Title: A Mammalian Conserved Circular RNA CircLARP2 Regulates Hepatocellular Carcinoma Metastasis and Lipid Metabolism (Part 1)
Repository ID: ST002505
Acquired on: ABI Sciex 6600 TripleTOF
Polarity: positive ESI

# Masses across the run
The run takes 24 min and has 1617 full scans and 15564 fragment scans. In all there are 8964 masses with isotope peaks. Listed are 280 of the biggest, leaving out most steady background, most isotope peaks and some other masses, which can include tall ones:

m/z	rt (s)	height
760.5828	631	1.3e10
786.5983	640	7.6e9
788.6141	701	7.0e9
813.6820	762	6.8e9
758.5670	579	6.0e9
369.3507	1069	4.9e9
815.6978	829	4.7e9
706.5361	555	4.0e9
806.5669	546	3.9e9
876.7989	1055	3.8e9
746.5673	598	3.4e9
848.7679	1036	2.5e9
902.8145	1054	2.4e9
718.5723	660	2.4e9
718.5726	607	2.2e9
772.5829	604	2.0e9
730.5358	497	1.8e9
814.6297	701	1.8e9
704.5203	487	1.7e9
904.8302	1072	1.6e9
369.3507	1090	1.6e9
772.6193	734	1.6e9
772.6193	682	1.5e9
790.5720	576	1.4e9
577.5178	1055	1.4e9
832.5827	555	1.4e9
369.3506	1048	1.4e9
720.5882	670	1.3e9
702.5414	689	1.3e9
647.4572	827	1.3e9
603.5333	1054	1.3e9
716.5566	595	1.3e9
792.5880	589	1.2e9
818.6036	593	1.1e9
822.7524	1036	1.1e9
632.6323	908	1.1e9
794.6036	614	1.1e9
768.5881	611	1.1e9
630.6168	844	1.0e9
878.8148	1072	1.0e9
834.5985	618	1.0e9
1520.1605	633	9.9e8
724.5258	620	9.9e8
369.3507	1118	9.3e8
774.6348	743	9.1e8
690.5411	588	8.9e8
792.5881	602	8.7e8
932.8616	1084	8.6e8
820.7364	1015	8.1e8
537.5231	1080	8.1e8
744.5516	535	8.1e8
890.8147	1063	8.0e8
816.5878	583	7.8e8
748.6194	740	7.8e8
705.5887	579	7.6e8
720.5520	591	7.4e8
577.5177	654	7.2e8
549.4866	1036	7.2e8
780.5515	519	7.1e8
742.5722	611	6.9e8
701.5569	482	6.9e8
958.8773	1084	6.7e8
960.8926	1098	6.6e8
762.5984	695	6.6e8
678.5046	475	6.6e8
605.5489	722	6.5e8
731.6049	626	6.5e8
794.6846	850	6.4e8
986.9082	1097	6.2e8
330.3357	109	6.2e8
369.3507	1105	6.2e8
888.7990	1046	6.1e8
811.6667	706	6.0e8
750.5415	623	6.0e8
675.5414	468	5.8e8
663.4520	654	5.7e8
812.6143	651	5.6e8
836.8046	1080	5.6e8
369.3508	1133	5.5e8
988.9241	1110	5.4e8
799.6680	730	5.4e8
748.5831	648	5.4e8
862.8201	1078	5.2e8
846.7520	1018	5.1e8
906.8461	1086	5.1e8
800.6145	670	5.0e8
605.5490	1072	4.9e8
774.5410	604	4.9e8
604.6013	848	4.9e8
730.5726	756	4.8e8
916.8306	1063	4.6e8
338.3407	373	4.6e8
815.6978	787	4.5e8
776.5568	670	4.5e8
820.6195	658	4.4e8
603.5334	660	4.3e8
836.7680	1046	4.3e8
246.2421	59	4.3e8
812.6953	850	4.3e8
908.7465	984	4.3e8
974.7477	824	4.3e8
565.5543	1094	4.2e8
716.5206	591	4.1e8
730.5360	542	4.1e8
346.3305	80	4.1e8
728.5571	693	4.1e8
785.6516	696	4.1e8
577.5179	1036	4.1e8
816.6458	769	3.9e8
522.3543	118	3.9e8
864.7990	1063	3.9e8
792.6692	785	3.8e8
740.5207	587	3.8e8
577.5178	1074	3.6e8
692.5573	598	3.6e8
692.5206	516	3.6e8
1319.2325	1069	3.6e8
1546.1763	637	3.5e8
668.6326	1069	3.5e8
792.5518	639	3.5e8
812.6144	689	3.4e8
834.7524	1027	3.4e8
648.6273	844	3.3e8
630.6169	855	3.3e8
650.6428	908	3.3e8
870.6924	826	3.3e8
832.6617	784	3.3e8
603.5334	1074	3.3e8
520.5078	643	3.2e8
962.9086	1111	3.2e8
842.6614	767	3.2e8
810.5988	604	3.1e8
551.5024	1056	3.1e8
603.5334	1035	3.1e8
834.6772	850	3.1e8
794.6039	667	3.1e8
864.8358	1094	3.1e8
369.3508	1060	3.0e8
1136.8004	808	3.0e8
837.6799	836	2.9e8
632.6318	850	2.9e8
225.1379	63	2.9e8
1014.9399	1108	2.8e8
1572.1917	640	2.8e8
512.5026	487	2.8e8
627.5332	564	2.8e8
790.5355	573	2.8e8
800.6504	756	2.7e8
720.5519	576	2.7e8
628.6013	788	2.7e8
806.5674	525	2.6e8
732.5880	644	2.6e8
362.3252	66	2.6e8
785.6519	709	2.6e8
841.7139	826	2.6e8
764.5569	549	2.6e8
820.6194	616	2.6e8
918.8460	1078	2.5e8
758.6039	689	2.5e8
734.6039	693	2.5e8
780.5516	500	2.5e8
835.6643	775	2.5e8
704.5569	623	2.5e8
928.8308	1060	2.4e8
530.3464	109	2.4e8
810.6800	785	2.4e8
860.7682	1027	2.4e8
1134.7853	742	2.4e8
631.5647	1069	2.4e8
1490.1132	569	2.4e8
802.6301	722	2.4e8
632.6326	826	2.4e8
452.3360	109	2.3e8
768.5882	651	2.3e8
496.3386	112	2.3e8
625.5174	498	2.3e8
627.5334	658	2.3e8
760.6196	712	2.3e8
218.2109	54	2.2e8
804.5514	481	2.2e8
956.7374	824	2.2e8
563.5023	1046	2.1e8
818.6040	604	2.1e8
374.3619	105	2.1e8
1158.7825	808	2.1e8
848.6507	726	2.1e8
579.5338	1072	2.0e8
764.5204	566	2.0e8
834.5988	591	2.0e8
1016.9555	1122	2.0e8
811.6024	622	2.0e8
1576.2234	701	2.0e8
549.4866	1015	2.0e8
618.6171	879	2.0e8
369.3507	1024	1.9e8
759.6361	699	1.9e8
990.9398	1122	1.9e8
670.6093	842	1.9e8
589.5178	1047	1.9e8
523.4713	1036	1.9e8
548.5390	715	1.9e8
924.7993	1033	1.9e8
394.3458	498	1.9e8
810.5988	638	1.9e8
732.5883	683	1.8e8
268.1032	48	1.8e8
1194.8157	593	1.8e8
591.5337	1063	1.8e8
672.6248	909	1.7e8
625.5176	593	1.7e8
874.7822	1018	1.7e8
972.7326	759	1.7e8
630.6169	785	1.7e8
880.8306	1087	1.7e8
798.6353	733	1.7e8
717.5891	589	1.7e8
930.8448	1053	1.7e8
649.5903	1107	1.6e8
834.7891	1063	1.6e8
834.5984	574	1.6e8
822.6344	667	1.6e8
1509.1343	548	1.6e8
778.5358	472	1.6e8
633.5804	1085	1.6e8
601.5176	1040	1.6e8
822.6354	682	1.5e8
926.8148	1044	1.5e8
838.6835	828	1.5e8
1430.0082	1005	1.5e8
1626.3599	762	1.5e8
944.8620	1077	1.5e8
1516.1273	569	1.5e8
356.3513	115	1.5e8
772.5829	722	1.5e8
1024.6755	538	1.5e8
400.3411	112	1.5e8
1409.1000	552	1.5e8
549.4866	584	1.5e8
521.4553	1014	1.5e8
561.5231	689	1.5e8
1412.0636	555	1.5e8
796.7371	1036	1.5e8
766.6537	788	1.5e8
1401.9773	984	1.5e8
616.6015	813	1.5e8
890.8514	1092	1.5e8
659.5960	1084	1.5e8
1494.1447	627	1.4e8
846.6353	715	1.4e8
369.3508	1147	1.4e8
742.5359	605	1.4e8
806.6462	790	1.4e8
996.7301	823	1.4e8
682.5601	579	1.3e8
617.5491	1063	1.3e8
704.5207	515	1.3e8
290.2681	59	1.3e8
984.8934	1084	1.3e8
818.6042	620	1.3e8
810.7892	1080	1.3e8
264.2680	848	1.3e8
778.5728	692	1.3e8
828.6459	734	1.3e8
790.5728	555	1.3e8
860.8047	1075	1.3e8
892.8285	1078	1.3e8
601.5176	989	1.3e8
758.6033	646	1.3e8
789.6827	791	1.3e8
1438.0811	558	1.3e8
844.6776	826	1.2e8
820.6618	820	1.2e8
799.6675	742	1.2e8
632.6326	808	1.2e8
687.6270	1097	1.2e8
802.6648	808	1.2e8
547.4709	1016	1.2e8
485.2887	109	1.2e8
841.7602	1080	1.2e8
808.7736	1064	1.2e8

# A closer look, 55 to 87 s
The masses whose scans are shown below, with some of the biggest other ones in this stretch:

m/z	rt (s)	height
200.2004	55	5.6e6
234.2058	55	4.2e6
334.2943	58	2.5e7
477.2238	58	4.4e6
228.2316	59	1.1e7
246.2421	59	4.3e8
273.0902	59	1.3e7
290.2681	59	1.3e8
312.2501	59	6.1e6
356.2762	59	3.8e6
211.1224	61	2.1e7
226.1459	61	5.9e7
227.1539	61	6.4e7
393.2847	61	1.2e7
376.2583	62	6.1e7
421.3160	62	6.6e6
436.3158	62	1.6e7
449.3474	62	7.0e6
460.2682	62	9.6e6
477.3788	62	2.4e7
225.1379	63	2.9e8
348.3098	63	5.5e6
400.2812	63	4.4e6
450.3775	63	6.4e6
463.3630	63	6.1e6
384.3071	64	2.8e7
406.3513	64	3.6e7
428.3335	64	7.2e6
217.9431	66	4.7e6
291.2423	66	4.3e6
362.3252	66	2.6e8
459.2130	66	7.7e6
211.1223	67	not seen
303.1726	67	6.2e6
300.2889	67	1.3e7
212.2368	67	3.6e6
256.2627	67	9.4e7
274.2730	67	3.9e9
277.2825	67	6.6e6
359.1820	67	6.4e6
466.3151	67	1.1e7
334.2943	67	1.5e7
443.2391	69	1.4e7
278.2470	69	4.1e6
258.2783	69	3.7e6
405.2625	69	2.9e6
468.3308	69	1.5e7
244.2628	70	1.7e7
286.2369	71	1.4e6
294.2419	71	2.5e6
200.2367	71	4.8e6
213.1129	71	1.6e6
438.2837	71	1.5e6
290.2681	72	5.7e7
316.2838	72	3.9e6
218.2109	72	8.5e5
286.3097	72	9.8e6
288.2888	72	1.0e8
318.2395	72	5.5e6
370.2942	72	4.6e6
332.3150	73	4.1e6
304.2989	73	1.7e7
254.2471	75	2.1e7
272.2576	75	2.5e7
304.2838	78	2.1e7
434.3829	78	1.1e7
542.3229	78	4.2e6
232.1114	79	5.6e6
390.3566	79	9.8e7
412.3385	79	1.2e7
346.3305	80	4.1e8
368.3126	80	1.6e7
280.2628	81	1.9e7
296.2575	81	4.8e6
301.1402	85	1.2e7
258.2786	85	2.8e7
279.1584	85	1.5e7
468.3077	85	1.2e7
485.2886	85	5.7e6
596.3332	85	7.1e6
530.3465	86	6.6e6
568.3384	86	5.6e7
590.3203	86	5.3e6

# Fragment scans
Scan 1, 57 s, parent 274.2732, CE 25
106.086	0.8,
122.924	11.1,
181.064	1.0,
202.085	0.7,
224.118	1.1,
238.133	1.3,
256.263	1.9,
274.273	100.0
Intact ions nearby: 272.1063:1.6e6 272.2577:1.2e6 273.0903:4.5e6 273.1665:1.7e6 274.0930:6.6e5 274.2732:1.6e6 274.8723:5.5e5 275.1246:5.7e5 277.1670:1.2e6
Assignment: Best ion formula, uncertain: C16H36NO2+.

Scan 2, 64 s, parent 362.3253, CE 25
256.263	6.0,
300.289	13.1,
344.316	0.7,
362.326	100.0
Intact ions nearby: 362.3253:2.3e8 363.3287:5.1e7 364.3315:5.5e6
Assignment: Fragment formulas: 344.316 C20H42NO3+, 300.289 C18H38NO2+, 256.263 C16H34NO+. Ion C20H44NO4+, likely [M+H]+ of C20H43NO4; structure open. (p = 0.87).
Possible structures for C20H43NO4 [M+H]+ (probability):
  CCCCCCCCCCCCN(CCOCCO)CCOCCO: 36%
  something else: 64%

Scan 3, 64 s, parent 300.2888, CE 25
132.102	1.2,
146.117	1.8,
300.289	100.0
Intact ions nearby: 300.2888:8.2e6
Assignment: Comes out with scan 2, which has this ion among its fragments, so it may be a piece formed before the scan. From this scan alone: Peaks explained: 146.117 C7H16NO2+, 132.102 C6H14NO2+. Ion formula C18H38NO2+; adduct and structure open. (p = 1.00)

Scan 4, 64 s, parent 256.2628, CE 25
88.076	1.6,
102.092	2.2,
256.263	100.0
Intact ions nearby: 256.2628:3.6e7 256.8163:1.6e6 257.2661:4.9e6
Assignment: Appears at about the same time as scan 2, which has this ion among its fragments, so it may be a piece broken off in the ion source. From this scan alone: Ion C16H34NO+, likely [M+H]+ of C16H33NO; structure open. This scan alone may not settle the call. (p = 0.84).
Possible structures for C16H33NO [M+H]+ (probability):
  Palmitamide, CCCCCCCCCCCCCCCC(N)=O: 24%
  N-methylpentadecanamide, CCCCCCCCCCCCCCC(=O)NC: 4%
  N-tetradecylacetamide, CCCCCCCCCCCCCCNC(C)=O: 4%
  something else: 68%

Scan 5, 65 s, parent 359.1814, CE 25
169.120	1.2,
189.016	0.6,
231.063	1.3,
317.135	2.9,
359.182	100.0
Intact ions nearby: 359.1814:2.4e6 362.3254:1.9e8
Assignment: Ion C19H28NaO5+, likely [M+Na]+ of C19H28O5; structure open. This scan alone may not settle the call. (p = 0.71)

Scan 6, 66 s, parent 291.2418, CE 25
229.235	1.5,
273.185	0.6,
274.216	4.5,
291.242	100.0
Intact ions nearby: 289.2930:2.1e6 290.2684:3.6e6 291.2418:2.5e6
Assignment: Best ion formula, uncertain: C18H31N2O+. (p = 0.63)

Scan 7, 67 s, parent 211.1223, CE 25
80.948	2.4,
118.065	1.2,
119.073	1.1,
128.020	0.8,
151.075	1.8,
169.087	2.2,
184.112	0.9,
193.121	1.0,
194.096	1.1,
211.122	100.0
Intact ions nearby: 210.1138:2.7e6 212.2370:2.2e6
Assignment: Fragment formulas: 194.096 C14H12N+, 184.112 C13H14N+, 118.065 C8H8N+. Best ion formula, uncertain: C14H15N2+.

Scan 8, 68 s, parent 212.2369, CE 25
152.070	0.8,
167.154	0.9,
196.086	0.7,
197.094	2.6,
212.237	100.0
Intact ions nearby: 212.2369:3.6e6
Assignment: Best ion formula, uncertain: C14H30N+. Possibly formed in the source.

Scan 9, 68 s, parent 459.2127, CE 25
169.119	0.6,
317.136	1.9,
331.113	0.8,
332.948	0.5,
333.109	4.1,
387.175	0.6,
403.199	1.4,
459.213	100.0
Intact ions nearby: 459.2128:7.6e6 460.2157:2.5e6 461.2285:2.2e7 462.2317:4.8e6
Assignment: Best ion formula, uncertain: C24H36KO6+. This ion alone may not settle the call. (p = 0.75)

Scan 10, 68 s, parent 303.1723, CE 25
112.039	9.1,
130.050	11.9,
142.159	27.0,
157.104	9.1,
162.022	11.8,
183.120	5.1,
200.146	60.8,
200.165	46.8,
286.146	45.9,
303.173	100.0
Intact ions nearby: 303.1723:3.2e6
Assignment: Fragment formulas: 286.146 C14H24NO3S+, 200.165 C11H22NO2+, 200.146 C11H22NS+, 162.022 C5H8NO3S+, 142.159 C9H20N+, 130.050 C5H8NO3+. [M+H]+ of C14H26N2O3S; probably 2-[(2-octyl-1,3-thiazolidine-4-carbonyl)amino]acetic acid, CCCCCCCCC1NC(C(=O)NCC(=O)O)CS1 or a near isomer. (p = 0.72)

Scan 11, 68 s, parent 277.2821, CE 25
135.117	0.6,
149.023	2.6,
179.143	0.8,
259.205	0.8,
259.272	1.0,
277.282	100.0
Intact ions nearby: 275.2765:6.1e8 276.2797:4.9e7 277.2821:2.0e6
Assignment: Losses from the precursor: H2O to 259.272.

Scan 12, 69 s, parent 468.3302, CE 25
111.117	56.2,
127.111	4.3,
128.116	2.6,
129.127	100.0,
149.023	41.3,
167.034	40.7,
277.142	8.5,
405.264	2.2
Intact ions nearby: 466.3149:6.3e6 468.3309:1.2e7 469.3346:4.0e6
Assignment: Fragment formulas: 167.034 C8H7O4+, 149.023 C8H5O3+, 129.127 C8H17O+, 111.117 C8H15+. Ion C26H46NO6+, likely [M+NH4]+ of C26H42O6; structure open. (p = 0.86). Class: Benzene and substituted derivatives.
Possible structures for C26H42O6 [M+NH4]+ (probability):
  O=C(OCCCCCCCCO)c1ccc(C(=O)OCCCCCCCCCCO)cc1 (in silico): 15%
  O=C(OCCCCCCCCO)c1ccccc1C(=O)OCCCCCCCCCCO (in silico): 3%
  something else: 82%

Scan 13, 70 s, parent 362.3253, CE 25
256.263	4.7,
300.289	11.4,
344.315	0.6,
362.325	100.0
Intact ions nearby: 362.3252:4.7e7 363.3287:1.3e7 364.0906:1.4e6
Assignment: Assigned ions: 300.289 C18H38NO2+, 256.263 C16H34NO+. Ion C20H44NO4+, likely [M+H]+ of C20H43NO4; structure open. (p = 0.87). Class: Organonitrogen compounds.
Possible structures for C20H43NO4 [M+H]+ (probability):
  CCCCCCCCCCCCN(CCOCCO)CCOCCO: 36%
  something else: 64%

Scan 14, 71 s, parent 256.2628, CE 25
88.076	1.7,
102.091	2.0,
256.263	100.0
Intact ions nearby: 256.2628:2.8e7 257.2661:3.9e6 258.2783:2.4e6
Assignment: Comes out with scan 2, which has this ion among its fragments, so it may be a piece formed before the scan. From this scan alone: Ion C16H34NO+, likely [M+H]+ of C16H33NO; structure open. This scan alone may not settle the call. (p = 0.84).
Possible structures for C16H33NO [M+H]+ (probability):
  Palmitamide, CCCCCCCCCCCCCCCC(N)=O: 24%
  N-methylpentadecanamide, CCCCCCCCCCCCCCC(=O)NC: 4%
  N-tetradecylacetamide, CCCCCCCCCCCCCCNC(C)=O: 4%
  something else: 68%

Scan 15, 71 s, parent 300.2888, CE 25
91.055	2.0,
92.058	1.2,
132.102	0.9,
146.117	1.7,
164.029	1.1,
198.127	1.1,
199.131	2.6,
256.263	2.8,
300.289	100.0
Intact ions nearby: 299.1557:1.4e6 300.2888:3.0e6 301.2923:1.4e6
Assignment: Comes out with scan 2, whose fragments include this mass, so it may be a piece formed before the scan. From this scan alone: Assigned product ions: 256.263 C16H34NO+, 146.117 C7H16NO2+, 132.102 C6H14NO2+, 91.055 C7H7+. Best ion formula, uncertain: C18H38NO2+. (p = 0.81).
Possible structures for C18H38NO2 [M]+ (probability):
  2-(4-dodecylmorpholin-4-ium-4-yl)ethanol, CCCCCCCCCCCC[N+]1(CCO)CCOCC1: 50%
  something else: 50%

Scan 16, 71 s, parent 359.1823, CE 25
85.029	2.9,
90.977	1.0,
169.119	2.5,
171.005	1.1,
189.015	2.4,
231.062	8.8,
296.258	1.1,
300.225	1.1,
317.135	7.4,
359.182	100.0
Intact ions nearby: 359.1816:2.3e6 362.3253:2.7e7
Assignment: Best ion formula, uncertain: C19H28NaO5+. This scan alone may not settle the call. (p = 0.87).
Possible structures for C19H28O5 [M+Na]+ (probability):
  CCCOC(=O)c1ccccc1C(=O)OCCCCCCCCO (in silico): 12%
  CCCOC(=O)c1ccccc1C(=O)OCCCCC(O)CCC (in silico): 4%
  something else: 84%

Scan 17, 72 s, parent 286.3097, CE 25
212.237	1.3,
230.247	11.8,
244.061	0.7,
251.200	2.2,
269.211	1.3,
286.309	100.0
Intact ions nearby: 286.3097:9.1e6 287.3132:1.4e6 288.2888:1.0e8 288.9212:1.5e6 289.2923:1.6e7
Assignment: Fragment formulas: 230.247 C14H32NO+, 212.237 C14H30N+. Best ion formula, uncertain: C18H40NO+. (p = 0.65)

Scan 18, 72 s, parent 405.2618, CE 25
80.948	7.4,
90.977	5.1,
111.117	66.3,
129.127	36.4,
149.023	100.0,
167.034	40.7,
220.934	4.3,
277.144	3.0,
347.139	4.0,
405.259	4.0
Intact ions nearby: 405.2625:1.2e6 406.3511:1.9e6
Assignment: Best ion formula, uncertain: C24H37O5+. This scan alone may not settle the call. (p = 0.88)

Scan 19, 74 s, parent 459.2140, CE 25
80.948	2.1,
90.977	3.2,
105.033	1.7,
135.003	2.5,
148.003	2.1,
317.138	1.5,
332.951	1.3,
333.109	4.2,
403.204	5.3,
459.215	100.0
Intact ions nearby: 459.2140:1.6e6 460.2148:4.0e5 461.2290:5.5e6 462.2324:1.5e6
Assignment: Best ion formula, uncertain: C24H36KO6+. This ion alone may not settle the call.

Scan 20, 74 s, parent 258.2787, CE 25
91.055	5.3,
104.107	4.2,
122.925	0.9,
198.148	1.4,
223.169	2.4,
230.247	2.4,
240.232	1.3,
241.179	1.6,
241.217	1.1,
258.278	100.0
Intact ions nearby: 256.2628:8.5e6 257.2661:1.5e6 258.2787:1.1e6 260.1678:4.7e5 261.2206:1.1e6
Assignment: Fragment formulas: 230.247 C14H32NO+, 104.107 C5H14NO+. Best ion formula, uncertain: C16H36NO+.

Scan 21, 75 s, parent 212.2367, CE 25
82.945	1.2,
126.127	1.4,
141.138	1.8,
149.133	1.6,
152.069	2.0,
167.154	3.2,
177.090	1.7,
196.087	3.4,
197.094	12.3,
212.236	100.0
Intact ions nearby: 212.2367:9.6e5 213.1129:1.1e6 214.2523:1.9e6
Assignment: Best ion formula, uncertain: C14H30N+. Possibly formed in the source.

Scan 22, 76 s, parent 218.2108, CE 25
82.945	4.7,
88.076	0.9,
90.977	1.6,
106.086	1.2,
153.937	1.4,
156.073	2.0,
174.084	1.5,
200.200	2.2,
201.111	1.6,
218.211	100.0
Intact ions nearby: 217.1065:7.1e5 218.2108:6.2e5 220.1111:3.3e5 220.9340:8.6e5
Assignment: Ion formula C12H28NO2+; adduct and structure open. This scan alone may not settle the call.

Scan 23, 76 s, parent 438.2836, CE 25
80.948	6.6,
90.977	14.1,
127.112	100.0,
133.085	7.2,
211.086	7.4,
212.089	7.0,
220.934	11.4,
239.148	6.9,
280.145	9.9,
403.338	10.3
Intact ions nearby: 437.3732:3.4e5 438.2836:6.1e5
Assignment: Ion C24H40NO6+, likely [M+NH4]+ of C24H36O6; structure open. This ion alone may not settle the call. (p = 0.87)

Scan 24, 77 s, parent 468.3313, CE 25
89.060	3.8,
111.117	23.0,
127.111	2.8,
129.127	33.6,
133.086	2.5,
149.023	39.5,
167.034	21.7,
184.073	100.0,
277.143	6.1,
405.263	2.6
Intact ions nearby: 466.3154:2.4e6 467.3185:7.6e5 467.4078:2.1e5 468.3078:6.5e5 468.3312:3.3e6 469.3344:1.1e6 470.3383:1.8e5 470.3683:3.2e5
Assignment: Fragments with one fitting formula: 149.023 C8H5O3+, 129.127 C8H17O+, 111.117 C8H15+. Often a marker: 149.023 (phthalate); isomers are possible.

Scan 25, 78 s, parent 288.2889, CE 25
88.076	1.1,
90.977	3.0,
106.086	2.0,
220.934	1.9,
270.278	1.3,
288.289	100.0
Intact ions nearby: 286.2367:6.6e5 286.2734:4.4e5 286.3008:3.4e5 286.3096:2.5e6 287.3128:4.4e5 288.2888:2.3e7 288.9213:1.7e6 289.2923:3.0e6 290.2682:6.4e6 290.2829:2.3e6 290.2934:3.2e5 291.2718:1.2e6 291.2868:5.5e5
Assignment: Best ion formula, uncertain: C17H38NO2+.

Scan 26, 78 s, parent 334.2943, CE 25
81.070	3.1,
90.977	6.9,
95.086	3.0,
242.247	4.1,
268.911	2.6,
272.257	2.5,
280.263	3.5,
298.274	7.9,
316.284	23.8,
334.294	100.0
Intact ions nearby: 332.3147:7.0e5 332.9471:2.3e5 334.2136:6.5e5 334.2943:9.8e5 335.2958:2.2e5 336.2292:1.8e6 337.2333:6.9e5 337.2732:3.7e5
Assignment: Fragment formulas: 316.284 C18H38NO3+, 298.274 C18H36NO2+. Ion C18H40NO4+, likely [M+H]+ of C18H39NO4; structure open. (p = 0.76)

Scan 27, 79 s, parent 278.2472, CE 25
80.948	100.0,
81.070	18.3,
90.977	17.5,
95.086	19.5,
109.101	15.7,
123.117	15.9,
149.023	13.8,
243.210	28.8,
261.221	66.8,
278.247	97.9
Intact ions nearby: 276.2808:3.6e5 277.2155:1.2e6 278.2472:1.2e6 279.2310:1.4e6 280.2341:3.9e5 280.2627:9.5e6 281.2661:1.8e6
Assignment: Ion formula C18H32NO+; adduct and structure open. (p = 0.96)

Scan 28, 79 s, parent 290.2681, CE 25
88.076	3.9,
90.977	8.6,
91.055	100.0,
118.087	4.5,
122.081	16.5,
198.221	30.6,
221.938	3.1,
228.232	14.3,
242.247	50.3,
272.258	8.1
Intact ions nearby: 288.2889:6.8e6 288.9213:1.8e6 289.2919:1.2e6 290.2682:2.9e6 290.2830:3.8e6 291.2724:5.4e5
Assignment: Ranked ion formulas (unconfirmed): C16H36NO3+ 0.95. If right, neutral C16H35NO3, [M+H]+. Assuming C16H36NO3+: assigned ions: 272.258 C16H34NO2+, 242.247 C15H32NO+, 228.232 C14H30NO+, 198.221 C13H28N+, 122.081 C4H12NO3+, 91.055 C7H7+. The spectrum may be mixed.

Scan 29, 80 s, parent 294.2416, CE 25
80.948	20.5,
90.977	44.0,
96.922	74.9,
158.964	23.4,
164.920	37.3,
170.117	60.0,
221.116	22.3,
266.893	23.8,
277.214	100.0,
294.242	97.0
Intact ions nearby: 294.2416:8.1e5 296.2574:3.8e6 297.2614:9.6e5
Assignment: Ion formula C18H32NO2+; adduct and structure open. This scan alone may not settle the call.

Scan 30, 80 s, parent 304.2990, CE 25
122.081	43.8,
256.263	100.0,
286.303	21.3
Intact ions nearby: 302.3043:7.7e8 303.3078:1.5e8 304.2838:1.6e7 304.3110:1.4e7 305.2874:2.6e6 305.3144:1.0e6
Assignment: Ion formula C21H38N+; adduct and structure open. This scan alone may not settle the call. The spectrum may be mixed.

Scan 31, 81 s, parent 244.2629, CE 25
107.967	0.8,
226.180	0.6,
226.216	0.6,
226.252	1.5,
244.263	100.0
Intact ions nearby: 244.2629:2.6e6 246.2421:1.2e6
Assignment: Ion formula C15H34NO+; adduct and structure open. This scan alone may not settle the call.

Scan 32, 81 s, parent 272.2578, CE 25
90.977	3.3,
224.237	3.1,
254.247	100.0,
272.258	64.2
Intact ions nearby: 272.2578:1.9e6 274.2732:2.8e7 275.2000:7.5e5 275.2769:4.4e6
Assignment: Ion C16H34NO2+, likely [M+H]+ of C16H33NO2; structure open. (p = 0.78).
Possible structures for C16H33NO2 [M+H]+ (probability):
  CCCCCCCCCCCCN1CCOC(O)C1 (in silico): 11%
  something else: 89%

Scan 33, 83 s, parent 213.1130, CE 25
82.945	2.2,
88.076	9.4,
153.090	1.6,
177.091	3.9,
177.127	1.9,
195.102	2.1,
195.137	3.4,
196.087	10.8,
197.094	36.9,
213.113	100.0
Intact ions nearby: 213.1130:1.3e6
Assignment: Ion C12H13N4+, likely [M+H]+ of C12H12N4; structure open. (p = 0.86).
Possible structures for C12H12N4 [M+H]+ (probability):
  carbazole-3,6,9-triamine, Nc1ccc2c(c1)c1cc(N)ccc1n2N: 12%
  carbazole-2,7,9-triamine, Nc1ccc2c3ccc(N)cc3n(N)c2c1: 10%
  5,10-dihydrophenazine-2,8-diamine, Nc1ccc2c(c1)Nc1cc(N)ccc1N2: 5%
  biphenylene-2,3,6,7-tetramine, Nc1cc2c(cc1N)-c1cc(N)c(N)cc1-2: 5%
  something else: 68%

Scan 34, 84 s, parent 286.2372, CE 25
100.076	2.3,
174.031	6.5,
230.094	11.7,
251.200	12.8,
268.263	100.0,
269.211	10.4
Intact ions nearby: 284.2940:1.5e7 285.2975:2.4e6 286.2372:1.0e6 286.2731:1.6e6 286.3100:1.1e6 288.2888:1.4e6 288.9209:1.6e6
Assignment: Fragments: 269.211 C16H29O3+, 251.200 C16H27O2+. Best ion formula, uncertain: C16H32NO3+. The spectrum may be mixed.

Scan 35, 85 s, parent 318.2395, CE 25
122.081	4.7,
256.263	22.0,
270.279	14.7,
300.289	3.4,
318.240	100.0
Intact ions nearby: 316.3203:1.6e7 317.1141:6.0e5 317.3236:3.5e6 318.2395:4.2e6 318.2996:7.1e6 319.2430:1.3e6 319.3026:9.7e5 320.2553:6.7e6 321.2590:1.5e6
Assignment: Ion formula C18H33NNaO2+; adduct and structure open. This ion alone may not settle the call. The spectrum may be mixed.

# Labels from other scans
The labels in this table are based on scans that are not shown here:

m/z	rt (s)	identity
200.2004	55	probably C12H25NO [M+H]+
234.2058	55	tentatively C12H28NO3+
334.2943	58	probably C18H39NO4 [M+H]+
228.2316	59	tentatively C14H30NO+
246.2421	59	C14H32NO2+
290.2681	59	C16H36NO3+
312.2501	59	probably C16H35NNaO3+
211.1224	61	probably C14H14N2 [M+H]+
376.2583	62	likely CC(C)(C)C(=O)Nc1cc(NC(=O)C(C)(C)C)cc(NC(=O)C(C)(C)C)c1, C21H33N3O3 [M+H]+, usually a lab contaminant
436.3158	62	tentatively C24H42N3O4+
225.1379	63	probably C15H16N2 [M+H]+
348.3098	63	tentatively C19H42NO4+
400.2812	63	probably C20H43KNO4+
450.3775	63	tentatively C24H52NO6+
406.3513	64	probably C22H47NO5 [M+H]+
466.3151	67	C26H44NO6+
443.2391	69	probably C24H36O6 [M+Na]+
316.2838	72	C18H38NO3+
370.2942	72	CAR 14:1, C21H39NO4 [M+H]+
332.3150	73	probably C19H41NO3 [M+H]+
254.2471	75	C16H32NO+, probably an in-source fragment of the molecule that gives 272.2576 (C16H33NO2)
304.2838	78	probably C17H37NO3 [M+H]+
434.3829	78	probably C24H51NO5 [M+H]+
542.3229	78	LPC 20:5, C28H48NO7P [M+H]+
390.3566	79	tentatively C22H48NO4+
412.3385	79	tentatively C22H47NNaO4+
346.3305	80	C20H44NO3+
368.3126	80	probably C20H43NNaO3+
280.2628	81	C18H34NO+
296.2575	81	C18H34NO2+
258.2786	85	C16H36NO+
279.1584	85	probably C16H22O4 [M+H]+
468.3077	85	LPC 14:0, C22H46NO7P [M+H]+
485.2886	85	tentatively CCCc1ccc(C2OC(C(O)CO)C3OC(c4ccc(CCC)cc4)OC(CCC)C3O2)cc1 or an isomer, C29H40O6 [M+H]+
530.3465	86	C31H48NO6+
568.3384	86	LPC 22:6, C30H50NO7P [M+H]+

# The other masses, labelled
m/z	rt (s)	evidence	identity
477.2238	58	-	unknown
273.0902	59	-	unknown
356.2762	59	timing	probably [M+Na]+ of the molecule that gives 334.2943 (C18H39NO4)
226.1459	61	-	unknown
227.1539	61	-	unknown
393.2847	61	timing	probably [M+NH4]+ of the molecule that gives 376.2583 (C21H33N3O3), usually a lab contaminant
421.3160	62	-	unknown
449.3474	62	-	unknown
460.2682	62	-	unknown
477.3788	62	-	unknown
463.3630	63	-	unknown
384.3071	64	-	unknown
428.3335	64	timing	probably [M+Na]+ of the molecule that gives 406.3513 (C22H47NO5)
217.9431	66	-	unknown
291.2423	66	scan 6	tentatively C18H31N2O+
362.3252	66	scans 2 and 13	probably C20H43NO4 [M+H]+
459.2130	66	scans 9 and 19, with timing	probably [M+K]+ of the molecule that gives 443.2391 (C24H36O6)
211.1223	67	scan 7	tentatively C14H15N2+ (not in the survey scan, so doubtful)
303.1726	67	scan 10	likely 2-[(2-octyl-1,3-thiazolidine-4-carbonyl)amino]acetic acid or an isomer, C14H26N2O3S [M+H]+
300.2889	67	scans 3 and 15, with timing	C18H38NO2+, probably an in-source fragment of the molecule that gives 362.3252 (C20H43NO4)
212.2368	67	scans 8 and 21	tentatively C14H30N+
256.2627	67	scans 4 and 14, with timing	C16H34NO+, probably an in-source fragment of the molecule that gives 362.3252 (C20H43NO4)
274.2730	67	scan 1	tentatively C16H36NO2+
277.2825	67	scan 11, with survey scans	probably an isotope peak of 274.2730
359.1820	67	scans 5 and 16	probably C19H28O5 [M+Na]+
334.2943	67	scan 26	probably C18H39NO4 [M+H]+
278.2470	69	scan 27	C18H32NO+
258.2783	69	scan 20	tentatively C16H36NO+
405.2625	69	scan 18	tentatively C24H37O5+
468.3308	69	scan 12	probably C26H42O6 [M+NH4]+
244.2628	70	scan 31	probably C15H34NO+
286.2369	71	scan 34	tentatively C16H32NO3+ (the spectrum may be mixed)
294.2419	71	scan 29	probably C18H32NO2+
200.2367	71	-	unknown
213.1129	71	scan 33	probably C12H12N4 [M+H]+
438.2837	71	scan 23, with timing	probably [M+NH4]+ of the molecule that gives 443.2391 (C24H36O6)
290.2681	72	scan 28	unknown
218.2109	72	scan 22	probably C12H28NO2+
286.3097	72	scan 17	tentatively C18H40NO+
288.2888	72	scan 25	tentatively C17H38NO2+
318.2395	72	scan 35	probably C18H33NNaO2+ (the spectrum may be mixed)
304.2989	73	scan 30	probably C21H38N+ (the spectrum may be mixed)
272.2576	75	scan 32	probably C16H33NO2 [M+H]+
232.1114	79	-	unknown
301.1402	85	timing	probably [M+Na]+ of the molecule that gives 279.1584 (C16H22O4)
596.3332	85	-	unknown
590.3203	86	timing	probably [M+Na]+ of the molecule that gives 568.3384 (LPC 22:6)

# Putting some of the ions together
- At 58 s, 2 masses probably come from one molecule, C18H39NO4: 334.2943 [M+H]+ and 356.2762 [M+Na]+.
- At 62 s, 2 masses probably come from one molecule, likely CC(C)(C)C(=O)Nc1cc(NC(=O)C(C)(C)C)cc(NC(=O)C(C)(C)C)c1 (C21H33N3O3), usually a lab contaminant: 376.2583 [M+H]+ and 393.2847 [M+NH4]+.
- At 64 s, 2 masses probably come from one molecule, C22H47NO5: 406.3513 [M+H]+ and 428.3335 [M+Na]+.
- At 66 s, 3 masses probably come from one molecule, C20H43NO4: 362.3252 [M+H]+, 256.2627 fragment and 300.2889 fragment.
- At 69 s, 3 masses probably come from one molecule, C24H36O6: 443.2391 [M+Na]+, 438.2837 [M+NH4]+ and 459.2130 [M+K]+.
- At 75 s, 2 masses probably come from one molecule, C16H33NO2: 272.2576 [M+H]+ and 254.2471 fragment.
- At 85 s, 2 masses probably come from one molecule, C16H22O4: 279.1584 [M+H]+ and 301.1402 [M+Na]+.
- At 86 s, 2 masses probably come from one molecule, LPC 22:6 (C30H50NO7P): 568.3384 [M+H]+ and 590.3203 [M+Na]+.